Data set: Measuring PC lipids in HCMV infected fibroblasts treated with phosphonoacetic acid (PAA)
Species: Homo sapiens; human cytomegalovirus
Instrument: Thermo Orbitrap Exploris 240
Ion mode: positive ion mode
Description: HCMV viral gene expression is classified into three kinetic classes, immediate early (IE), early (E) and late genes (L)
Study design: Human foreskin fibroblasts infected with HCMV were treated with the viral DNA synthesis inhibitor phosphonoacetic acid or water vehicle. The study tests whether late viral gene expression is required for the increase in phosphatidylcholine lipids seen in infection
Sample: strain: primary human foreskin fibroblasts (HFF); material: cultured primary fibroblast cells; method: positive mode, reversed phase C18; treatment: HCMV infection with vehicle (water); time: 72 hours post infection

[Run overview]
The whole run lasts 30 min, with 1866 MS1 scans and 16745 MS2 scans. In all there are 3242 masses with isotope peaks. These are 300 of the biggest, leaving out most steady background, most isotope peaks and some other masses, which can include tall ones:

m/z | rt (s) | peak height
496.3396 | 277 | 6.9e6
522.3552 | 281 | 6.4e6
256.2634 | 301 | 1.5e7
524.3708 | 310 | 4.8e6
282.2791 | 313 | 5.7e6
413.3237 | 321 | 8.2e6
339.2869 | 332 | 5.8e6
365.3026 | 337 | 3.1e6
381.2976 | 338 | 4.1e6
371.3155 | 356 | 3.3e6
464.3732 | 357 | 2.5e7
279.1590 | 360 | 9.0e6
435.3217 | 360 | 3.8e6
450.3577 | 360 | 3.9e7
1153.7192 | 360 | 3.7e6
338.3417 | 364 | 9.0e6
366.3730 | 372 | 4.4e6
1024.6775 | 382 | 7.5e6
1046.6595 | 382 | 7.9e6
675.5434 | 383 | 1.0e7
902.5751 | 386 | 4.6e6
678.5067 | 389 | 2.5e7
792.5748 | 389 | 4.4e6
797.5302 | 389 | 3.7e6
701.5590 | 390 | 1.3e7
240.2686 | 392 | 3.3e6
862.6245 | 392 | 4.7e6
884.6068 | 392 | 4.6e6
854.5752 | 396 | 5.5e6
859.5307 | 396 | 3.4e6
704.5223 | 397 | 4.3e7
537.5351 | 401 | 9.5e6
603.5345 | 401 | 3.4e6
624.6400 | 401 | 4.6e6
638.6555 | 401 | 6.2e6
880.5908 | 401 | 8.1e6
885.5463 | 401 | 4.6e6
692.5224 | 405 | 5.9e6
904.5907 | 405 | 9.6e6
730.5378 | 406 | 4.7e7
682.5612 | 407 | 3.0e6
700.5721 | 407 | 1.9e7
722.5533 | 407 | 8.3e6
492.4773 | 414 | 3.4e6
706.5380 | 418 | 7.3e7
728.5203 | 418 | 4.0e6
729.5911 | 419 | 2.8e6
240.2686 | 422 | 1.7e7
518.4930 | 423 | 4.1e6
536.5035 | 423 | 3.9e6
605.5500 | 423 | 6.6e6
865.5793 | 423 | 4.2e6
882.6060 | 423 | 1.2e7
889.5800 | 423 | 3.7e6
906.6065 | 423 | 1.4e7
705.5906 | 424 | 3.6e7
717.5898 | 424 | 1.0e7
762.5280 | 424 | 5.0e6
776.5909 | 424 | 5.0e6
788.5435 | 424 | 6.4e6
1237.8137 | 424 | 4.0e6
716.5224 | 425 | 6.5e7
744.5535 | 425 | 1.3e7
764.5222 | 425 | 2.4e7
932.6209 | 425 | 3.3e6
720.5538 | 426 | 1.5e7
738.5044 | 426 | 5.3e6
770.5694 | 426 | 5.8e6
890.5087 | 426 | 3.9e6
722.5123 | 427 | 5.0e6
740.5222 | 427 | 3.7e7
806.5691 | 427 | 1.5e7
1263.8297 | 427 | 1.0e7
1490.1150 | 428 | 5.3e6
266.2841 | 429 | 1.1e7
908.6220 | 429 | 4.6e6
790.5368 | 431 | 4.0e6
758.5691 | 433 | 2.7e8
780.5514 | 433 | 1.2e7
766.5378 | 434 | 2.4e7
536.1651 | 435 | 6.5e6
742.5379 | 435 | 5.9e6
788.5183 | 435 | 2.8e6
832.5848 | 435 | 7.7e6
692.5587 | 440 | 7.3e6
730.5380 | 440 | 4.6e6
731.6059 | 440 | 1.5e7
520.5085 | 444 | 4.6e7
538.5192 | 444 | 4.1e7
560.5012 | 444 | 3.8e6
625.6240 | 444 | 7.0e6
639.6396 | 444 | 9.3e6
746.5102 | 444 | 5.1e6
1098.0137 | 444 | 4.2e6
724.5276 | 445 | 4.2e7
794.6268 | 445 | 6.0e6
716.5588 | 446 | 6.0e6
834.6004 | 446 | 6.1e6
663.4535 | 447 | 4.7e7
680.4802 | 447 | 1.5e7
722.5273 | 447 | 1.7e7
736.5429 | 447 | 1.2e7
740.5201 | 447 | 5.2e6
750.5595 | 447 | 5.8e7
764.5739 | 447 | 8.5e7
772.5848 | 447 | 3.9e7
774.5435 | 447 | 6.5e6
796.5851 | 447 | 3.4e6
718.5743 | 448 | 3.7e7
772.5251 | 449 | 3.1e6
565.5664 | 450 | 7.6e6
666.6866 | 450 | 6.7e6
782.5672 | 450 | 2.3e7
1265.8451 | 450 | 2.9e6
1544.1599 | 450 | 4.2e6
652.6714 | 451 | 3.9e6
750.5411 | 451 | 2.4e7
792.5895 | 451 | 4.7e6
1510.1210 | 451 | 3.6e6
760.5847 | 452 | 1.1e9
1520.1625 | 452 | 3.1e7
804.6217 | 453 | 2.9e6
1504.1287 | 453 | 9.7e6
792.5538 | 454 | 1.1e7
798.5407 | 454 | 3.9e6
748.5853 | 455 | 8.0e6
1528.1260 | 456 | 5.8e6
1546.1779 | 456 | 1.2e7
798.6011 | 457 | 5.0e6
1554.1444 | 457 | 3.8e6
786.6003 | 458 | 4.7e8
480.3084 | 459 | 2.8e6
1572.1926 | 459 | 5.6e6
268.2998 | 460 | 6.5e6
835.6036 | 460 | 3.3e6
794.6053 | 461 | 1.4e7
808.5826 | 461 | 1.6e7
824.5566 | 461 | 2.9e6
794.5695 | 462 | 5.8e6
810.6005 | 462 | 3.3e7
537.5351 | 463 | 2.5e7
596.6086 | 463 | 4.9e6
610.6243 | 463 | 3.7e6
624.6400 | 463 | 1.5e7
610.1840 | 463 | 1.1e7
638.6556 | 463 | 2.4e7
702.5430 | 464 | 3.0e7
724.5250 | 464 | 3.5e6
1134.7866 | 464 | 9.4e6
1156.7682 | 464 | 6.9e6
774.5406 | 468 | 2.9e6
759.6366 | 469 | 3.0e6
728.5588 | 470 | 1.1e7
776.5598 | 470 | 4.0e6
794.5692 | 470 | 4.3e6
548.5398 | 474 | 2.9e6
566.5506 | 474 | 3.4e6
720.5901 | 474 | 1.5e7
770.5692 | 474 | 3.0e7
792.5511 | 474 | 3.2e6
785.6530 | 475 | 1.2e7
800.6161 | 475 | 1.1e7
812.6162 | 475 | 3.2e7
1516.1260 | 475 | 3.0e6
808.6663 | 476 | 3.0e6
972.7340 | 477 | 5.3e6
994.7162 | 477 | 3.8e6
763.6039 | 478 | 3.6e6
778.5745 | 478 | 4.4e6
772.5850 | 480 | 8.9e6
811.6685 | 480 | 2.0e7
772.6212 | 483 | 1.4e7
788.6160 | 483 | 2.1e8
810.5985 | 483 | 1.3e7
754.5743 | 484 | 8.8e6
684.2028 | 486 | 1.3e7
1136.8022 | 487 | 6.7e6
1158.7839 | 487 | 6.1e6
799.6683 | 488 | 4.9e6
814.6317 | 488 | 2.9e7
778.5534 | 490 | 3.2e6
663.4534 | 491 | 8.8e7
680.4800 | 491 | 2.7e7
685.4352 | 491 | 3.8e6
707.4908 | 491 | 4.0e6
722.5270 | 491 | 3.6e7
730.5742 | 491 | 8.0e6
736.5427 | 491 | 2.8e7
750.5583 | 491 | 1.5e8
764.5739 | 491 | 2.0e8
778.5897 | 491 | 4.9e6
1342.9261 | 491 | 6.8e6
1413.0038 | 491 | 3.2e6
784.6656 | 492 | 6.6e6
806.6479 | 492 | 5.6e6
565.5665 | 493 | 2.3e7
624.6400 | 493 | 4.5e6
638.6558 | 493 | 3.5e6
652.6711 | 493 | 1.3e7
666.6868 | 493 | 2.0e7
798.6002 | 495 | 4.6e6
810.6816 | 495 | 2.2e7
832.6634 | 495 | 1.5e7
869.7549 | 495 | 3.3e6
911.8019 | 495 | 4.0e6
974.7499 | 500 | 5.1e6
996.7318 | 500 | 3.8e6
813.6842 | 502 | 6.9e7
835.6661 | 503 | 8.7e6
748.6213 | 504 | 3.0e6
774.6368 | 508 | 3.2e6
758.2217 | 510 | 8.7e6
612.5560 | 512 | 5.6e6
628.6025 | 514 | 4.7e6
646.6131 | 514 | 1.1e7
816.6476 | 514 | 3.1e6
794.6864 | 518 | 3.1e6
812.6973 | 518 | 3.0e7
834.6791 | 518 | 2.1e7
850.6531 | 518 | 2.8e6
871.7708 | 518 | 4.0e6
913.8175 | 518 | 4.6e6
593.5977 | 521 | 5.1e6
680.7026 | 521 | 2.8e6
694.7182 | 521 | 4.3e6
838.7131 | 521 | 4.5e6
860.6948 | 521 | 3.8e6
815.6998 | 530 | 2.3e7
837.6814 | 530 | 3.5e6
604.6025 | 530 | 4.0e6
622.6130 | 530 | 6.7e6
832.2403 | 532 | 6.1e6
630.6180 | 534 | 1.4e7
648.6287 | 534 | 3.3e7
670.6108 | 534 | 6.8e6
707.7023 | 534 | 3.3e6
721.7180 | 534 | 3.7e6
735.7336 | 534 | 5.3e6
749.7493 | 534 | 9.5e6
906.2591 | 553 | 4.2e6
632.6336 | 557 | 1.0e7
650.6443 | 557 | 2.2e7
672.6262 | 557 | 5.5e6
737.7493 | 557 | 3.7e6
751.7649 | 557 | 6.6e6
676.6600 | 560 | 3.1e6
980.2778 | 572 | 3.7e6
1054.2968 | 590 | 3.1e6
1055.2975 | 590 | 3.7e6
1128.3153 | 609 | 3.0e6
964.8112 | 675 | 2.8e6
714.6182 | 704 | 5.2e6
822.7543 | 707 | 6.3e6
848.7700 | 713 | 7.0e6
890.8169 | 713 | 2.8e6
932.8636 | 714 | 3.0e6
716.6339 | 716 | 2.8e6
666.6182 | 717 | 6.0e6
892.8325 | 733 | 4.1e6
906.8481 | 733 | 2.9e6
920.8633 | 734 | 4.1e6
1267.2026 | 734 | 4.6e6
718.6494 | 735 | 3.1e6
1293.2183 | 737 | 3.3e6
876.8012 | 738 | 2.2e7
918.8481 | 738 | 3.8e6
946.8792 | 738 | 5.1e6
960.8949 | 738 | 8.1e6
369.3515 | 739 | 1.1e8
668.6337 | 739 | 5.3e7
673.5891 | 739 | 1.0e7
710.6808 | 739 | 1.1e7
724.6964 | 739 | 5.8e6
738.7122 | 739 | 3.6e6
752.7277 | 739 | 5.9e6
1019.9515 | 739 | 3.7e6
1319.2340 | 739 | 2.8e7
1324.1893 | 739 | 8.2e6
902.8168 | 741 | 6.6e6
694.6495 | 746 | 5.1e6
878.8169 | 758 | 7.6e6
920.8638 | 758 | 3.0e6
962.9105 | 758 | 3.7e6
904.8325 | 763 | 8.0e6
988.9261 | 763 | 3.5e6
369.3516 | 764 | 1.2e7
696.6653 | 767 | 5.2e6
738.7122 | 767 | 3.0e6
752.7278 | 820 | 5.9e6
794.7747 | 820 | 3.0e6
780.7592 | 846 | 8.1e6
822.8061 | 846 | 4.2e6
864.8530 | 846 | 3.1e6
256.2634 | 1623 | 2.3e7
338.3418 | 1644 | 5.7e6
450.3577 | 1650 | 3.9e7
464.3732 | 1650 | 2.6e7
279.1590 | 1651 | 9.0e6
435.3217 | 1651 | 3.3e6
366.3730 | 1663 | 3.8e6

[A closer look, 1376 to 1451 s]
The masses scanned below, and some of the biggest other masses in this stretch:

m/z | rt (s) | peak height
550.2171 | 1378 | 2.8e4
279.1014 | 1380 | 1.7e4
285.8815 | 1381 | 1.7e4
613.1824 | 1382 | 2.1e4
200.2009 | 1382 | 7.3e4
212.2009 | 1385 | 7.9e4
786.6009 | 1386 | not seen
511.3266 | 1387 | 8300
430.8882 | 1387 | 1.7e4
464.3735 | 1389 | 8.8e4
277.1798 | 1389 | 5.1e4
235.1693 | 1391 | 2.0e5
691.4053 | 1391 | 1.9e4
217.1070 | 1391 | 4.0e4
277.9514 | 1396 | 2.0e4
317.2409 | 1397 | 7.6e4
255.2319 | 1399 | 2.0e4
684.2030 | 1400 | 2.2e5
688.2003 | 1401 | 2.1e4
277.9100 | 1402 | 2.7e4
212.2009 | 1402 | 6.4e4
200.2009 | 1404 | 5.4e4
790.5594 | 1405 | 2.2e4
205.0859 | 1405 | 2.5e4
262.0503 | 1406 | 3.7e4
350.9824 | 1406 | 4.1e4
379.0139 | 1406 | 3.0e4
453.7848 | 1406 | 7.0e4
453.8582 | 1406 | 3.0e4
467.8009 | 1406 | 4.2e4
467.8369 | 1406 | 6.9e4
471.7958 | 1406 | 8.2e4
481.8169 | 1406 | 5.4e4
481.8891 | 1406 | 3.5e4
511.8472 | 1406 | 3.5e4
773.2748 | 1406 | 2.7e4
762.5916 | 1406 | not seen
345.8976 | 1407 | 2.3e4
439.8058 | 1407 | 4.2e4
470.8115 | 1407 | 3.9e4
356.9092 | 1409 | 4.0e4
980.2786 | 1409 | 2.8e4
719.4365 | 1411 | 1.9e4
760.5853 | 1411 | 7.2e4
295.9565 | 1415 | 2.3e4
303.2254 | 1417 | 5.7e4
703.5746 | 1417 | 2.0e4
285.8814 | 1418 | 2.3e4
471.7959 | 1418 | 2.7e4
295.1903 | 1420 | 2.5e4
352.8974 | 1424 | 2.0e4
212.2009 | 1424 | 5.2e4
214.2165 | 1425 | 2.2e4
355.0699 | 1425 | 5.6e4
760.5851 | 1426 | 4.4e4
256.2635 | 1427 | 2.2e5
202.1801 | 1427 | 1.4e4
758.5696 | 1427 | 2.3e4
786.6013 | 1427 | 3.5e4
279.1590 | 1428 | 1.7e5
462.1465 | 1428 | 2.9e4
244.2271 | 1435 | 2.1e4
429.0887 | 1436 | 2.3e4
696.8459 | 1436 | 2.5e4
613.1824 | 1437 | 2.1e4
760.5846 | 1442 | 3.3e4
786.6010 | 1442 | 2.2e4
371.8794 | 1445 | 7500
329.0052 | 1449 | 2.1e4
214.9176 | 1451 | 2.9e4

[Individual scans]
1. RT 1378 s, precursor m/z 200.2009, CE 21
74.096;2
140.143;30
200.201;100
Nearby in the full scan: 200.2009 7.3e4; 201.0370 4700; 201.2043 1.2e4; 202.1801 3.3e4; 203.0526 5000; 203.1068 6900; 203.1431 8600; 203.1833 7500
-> Composition C12H26NO+; not identified further.
Annotated peaks: 74.096 = C4H12N+ (loss of C8H14O); 140.143 = C9H18N+ (loss of C3H8O); 200.201 = C12H26NO+ (precursor)

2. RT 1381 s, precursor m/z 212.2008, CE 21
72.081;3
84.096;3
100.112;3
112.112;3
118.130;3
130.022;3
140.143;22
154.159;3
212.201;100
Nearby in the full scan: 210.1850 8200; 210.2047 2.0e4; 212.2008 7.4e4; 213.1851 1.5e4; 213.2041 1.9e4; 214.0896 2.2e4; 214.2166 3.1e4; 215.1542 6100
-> Ion formula probably C13H26NO+.
Annotated peaks: 72.081 = C4H10N+ (loss of C9H16O); 100.112 = C6H14N+ (loss of C7H12O); 112.112 = C7H14N+ (loss of C6H12O); 140.143 = C9H18N+ (loss of C4H8O); 154.159 = C10H20N+ (loss of C3H6O); 212.201 = C13H26NO+ (precursor)

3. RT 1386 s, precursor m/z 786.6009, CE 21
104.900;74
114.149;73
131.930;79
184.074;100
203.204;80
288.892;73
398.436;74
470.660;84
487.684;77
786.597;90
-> [M+H]+ of PC 36:2, C44H84NO8P (rule-based lipid annotation).
Annotated peaks: 184.074 = C5H15NO4P+; 398.436 = C26H56NO+; 786.597 = C44H85NO8P+ (precursor)

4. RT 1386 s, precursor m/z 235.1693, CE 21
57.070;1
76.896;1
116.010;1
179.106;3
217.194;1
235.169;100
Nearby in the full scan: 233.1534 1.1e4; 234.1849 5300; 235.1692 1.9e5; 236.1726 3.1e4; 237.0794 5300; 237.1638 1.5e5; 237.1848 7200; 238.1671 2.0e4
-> Composition C15H23O2+; not identified further.
Annotated peaks: 57.070 = C4H9+ (loss of C11H14O2); 179.106 = C11H15O2+ (loss of C4H8); 235.169 = C15H23O2+ (precursor)
Chance of each structure for C15H22O2 [M+H]+: 3,5-Di-tert-butylsalicylaldehyde, CC(C)(C)c1cc(C=O)c(O)c(C(C)(C)C)c1: 0.14; 3,5-Ditert-butyl-4-hydroxybenzaldehyde, CC(C)(C)c1cc(C=O)cc(C(C)(C)C)c1O: 0.04; other: 0.82

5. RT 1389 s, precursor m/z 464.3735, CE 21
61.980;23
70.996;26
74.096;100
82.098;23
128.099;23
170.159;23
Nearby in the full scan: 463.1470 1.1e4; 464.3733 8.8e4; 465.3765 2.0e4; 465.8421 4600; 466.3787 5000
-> Ion formula probably C28H50NO4+. A better scan would help confirm this. Much of the strong signal is not assigned to this ion.

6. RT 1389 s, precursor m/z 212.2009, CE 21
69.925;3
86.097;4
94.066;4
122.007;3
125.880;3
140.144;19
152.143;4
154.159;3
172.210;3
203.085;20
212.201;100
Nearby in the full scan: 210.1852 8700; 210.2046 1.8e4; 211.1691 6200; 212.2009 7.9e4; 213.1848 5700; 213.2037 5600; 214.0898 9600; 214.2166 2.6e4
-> Composition C13H26NO+; not identified further. A better scan would help confirm this.
Annotated peaks: 86.097 = C5H12N+ (loss of C8H14O); 94.066 = C6H8N+; 140.144 = C9H18N+ (loss of C4H8O); 152.143 = C10H18N+ (loss of C3H8O); 154.159 = C10H20N+ (loss of C3H6O); 212.201 = C13H26NO+ (precursor)

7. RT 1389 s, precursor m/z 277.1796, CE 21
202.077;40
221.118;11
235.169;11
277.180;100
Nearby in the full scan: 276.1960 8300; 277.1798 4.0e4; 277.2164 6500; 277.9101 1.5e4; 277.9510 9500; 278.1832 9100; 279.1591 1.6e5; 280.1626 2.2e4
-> Ion formula probably C17H25O3+. A better scan would help confirm this.

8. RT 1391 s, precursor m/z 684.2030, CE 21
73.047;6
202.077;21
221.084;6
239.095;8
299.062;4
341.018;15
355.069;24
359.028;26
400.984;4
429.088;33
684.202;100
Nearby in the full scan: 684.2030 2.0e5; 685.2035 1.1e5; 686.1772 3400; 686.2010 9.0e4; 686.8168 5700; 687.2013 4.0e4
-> Likely siloxane background ion.

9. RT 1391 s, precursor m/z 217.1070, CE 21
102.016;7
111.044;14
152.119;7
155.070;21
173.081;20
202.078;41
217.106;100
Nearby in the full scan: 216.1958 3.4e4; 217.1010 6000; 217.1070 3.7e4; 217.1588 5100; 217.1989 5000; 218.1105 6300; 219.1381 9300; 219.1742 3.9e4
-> Ion formula probably C10H17O5+. The call may need more than this one scan.
Annotated peaks: 111.044 = C6H7O2+ (loss of C4H10O3); 155.070 = C8H11O3+ (loss of C2H6O2); 173.081 = C8H13O4+ (loss of C2H4O); 217.106 = C10H17O5+ (precursor)
Chance of each structure: bis(2-hydroxyethyl) hexanedioate, O=C(CCCCC(=O)OCCO)OCCO as [M+H-H2O]+: 0.10; Lactone G (AA-DEG), O=C1CCCCC(=O)OCCOCCO1 as [M+H]+: 0.10; 6-[2-(2-hydroxyethoxy)ethoxy]-6-oxohexanoic acid, O=C(O)CCCCC(=O)OCCOCCO as [M+H-H2O]+: 0.07; other: 0.73

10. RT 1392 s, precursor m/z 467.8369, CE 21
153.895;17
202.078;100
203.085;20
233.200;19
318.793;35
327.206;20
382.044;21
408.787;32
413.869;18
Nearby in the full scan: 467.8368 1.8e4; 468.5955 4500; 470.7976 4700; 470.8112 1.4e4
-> Likely inorganic or metal-containing ion. A better scan would help confirm this.

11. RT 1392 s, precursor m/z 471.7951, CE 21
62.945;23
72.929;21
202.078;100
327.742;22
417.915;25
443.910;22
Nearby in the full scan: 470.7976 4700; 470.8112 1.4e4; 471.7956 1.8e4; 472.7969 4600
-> Likely inorganic or metal-containing ion.

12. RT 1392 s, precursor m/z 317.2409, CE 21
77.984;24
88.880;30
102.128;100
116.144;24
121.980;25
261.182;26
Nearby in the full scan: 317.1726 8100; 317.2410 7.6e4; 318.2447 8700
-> No formula scored well. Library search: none.

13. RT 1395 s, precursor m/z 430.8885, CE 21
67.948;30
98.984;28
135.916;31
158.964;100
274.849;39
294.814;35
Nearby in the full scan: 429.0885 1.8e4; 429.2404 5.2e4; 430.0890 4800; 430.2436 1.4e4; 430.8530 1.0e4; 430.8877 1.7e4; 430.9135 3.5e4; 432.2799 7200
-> Likely inorganic or metal-containing ion. The spectrum may be mixed.

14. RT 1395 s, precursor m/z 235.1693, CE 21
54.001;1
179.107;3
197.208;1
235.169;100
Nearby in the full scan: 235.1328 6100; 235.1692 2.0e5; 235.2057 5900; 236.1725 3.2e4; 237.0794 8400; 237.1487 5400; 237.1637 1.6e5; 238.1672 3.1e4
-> Composition C15H23O2+; not identified further.
Annotated peaks: 179.107 = C11H15O2+ (loss of C4H8); 235.169 = C15H23O2+ (precursor)

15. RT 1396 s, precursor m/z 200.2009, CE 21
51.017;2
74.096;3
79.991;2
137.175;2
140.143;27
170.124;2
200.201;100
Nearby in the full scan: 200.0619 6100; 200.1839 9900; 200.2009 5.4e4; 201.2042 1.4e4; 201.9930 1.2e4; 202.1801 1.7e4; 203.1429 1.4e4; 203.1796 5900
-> Composition C12H26NO+; not identified further.
Annotated peaks: 74.096 = C4H12N+ (loss of C8H14O); 140.143 = C9H18N+ (loss of C3H8O); 200.201 = C12H26NO+ (precursor)

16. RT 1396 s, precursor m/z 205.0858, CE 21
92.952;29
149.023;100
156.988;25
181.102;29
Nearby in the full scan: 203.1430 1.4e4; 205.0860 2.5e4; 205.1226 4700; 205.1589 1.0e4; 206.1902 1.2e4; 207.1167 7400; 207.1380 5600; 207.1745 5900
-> Composition C12H13O3+; not identified further.
Annotated peaks: 149.023 = C8H5O3+ (loss of C4H8)

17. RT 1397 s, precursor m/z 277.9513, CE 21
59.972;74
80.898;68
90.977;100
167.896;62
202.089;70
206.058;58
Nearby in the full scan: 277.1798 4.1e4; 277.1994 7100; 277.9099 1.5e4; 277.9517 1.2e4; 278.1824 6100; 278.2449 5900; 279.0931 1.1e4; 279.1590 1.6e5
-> Likely inorganic or metal-containing ion. The spectrum may be mixed.

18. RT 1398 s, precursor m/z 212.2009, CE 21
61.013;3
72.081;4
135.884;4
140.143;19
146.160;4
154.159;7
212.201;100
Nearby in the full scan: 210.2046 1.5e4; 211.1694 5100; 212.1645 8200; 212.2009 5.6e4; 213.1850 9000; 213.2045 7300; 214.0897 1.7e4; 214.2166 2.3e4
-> Composition C13H26NO+; not identified further.
Annotated peaks: 72.081 = C4H10N+ (loss of C9H16O); 140.143 = C9H18N+ (loss of C4H8O); 154.159 = C10H20N+ (loss of C3H6O); 212.201 = C13H26NO+ (precursor)

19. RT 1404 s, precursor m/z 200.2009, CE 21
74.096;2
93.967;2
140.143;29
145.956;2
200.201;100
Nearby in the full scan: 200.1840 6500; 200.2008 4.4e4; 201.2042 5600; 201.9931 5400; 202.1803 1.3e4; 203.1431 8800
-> Composition C12H26NO+; not identified further.
Annotated peaks: 74.096 = C4H12N+ (loss of C8H14O); 140.143 = C9H18N+ (loss of C3H8O); 200.201 = C12H26NO+ (precursor)

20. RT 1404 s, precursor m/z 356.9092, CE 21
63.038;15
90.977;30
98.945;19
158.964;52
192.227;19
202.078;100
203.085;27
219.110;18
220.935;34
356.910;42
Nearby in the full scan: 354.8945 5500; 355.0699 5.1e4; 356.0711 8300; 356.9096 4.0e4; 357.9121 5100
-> Likely inorganic or metal-containing ion.

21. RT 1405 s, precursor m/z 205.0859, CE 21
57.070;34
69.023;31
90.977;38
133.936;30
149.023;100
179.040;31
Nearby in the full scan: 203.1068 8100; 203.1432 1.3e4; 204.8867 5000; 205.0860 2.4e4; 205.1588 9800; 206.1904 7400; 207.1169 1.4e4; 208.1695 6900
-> Composition C12H13O3+; not identified further.
Annotated peaks: 57.070 = C4H9+ (loss of C8H4O3); 149.023 = C8H5O3+ (loss of C4H8)

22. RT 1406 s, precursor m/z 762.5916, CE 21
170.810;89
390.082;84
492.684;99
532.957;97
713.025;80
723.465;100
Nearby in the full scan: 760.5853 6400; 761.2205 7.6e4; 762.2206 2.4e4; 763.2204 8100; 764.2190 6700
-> Ion formula probably C42H83NO8P+. The selected precursor is its M+2 isotope peak.

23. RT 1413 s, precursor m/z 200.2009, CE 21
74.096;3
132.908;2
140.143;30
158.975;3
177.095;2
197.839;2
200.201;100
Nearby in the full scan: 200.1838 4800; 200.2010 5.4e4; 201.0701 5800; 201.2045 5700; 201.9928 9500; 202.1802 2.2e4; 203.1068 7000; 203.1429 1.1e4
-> Likely formula C12H25NO ([M+H]+, ion C12H26NO+).
Annotated peaks: 74.096 = C4H12N+ (loss of C8H14O); 140.143 = C9H18N+ (loss of C3H8O); 200.201 = C12H26NO+ (precursor)

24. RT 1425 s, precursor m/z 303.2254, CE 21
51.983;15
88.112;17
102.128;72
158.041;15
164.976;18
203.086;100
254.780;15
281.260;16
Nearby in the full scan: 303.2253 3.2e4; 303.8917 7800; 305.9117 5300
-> No formula scored well. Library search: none.

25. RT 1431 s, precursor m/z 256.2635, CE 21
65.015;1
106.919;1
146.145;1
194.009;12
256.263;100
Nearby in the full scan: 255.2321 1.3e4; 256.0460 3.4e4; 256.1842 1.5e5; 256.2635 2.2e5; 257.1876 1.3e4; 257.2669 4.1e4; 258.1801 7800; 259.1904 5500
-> Ion formula probably C16H34NO+.

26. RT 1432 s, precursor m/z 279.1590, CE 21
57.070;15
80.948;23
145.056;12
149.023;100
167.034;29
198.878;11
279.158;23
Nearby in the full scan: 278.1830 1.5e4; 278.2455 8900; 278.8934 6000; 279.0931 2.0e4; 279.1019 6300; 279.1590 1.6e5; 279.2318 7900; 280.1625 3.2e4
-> Tentatively MEHP, CCCCC(CC)COC(=O)c1ccccc1C(=O)O (C16H22O4, [M+H]+).
Annotated peaks: 57.070 = C4H9+; 149.023 = C8H5O3+ (loss of C8H18O); 167.034 = C8H7O4+ (loss of C8H16); 279.158 = C16H23O4+ (precursor)
Chance of each structure for C16H22O4 [M+H]+: MEHP, CCCCC(CC)COC(=O)c1ccccc1C(=O)O: 0.64; Octyl hydrogen phthalate, CCCCCCCCOC(=O)c1ccccc1C(=O)O: 0.04; other: 0.32

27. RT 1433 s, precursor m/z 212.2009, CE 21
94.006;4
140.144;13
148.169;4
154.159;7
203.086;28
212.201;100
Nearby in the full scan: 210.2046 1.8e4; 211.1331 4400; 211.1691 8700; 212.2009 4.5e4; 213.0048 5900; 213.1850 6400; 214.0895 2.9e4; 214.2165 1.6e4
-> Ion formula probably C13H26NO+.

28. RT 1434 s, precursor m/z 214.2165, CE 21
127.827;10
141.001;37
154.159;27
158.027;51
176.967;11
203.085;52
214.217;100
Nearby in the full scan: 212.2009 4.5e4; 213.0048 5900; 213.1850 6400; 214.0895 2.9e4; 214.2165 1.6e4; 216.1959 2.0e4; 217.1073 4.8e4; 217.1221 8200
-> Ion formula probably C13H28NO+. The call may need more than this one scan. The spectrum may be mixed.

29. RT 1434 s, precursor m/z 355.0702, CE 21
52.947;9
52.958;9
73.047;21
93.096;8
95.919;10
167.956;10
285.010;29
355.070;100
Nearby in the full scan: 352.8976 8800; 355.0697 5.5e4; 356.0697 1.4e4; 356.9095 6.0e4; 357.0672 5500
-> Likely siloxane background ion. A better scan would help confirm this.

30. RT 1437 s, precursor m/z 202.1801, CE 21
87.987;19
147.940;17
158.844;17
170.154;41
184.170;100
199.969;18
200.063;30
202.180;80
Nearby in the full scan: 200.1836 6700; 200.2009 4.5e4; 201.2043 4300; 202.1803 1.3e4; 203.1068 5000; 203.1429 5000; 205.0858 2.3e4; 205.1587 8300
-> Composition C11H24NO2+; not identified further. A better scan would help confirm this.
Annotated peaks: 170.154 = C10H20NO+ (loss of CH4O); 184.170 = C11H22NO+ (loss of H2O); 202.180 = C11H24NO2+ (precursor)
Chance of each structure for C11H23NO2 [M+H]+: 11-aminoundecanoicacid, NCCCCCCCCCCC(=O)O: 0.27; other: 0.73

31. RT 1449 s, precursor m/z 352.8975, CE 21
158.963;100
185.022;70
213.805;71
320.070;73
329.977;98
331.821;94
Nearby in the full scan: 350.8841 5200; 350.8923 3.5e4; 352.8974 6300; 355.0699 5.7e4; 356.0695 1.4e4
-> Likely inorganic or metal-containing ion.

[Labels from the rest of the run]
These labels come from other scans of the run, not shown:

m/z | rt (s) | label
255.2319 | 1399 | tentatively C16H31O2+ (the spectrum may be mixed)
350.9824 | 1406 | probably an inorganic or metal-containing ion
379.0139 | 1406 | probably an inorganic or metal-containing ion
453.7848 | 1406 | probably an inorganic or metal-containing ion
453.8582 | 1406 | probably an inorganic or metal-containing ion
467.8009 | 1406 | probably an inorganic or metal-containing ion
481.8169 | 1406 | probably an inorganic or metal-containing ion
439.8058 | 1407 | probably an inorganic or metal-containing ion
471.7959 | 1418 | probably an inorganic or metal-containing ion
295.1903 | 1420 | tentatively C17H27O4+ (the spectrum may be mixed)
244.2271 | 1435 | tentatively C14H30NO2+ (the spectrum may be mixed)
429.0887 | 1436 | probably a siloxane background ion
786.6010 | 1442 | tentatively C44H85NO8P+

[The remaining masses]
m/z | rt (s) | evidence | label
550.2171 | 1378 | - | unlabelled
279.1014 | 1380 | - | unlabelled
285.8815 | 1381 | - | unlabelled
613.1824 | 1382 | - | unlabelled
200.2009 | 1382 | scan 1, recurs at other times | C12H26NO+ (perhaps background, or a peak's tail)
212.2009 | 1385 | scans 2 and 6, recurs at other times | tentatively C13H26NO+ (perhaps background, or a peak's tail)
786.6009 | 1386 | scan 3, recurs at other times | PC 36:2, C44H84NO8P [M+H]+ (not in the survey scan, so doubtful) (perhaps background, or a peak's tail)
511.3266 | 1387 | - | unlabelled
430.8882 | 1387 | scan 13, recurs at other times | probably an inorganic or metal-containing ion (perhaps background, or a peak's tail)
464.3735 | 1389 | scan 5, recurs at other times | tentatively C28H50NO4+ (the spectrum may be mixed) (perhaps background, or a peak's tail)
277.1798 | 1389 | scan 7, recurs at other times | tentatively C17H25O3+ (perhaps background, or a peak's tail)
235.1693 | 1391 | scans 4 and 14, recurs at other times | C15H23O2+ (perhaps background, or a peak's tail)
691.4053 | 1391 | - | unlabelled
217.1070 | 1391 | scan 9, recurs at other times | tentatively C10H17O5+ (perhaps background, or a peak's tail)
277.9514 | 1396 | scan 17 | probably an inorganic or metal-containing ion
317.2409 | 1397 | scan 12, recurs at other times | unlabelled (perhaps background, or a peak's tail)
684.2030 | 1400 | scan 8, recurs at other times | probably a siloxane background ion (perhaps background, or a peak's tail)
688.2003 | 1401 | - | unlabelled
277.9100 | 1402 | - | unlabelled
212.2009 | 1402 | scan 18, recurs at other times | C13H26NO+ (perhaps background, or a peak's tail)
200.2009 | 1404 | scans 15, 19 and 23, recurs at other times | probably C12H25NO [M+H]+ (perhaps background, or a peak's tail)
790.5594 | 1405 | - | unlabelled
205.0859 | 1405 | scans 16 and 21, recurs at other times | C12H13O3+ (perhaps background, or a peak's tail)
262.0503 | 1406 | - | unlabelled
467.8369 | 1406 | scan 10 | probably an inorganic or metal-containing ion
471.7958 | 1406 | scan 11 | probably an inorganic or metal-containing ion
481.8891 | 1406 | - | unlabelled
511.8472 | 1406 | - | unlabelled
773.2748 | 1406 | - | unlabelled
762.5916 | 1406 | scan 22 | perhaps an isotope peak of C42H83NO8P+ (not in the survey scan, so doubtful)
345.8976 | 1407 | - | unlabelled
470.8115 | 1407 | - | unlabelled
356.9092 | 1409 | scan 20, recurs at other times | probably an inorganic or metal-containing ion (perhaps background, or a peak's tail)
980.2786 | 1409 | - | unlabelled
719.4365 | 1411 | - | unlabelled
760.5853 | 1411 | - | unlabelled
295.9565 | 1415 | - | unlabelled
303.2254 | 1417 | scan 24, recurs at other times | unlabelled (perhaps background, or a peak's tail)
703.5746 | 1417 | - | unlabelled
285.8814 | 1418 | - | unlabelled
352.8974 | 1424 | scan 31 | probably an inorganic or metal-containing ion
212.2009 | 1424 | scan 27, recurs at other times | tentatively C13H26NO+ (perhaps background, or a peak's tail)
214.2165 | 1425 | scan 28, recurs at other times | tentatively C13H28NO+ (the spectrum may be mixed) (perhaps background, or a peak's tail)
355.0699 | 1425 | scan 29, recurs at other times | probably a siloxane background ion (perhaps background, or a peak's tail)
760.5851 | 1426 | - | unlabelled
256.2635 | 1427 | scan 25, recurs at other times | tentatively C16H34NO+ (perhaps background, or a peak's tail)
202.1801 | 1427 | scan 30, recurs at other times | probably C11H24NO2+ (perhaps background, or a peak's tail)
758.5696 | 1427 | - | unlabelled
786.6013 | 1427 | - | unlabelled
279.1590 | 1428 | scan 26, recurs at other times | tentatively MEHP, C16H22O4 [M+H]+, usually a lab contaminant (perhaps background, or a peak's tail)
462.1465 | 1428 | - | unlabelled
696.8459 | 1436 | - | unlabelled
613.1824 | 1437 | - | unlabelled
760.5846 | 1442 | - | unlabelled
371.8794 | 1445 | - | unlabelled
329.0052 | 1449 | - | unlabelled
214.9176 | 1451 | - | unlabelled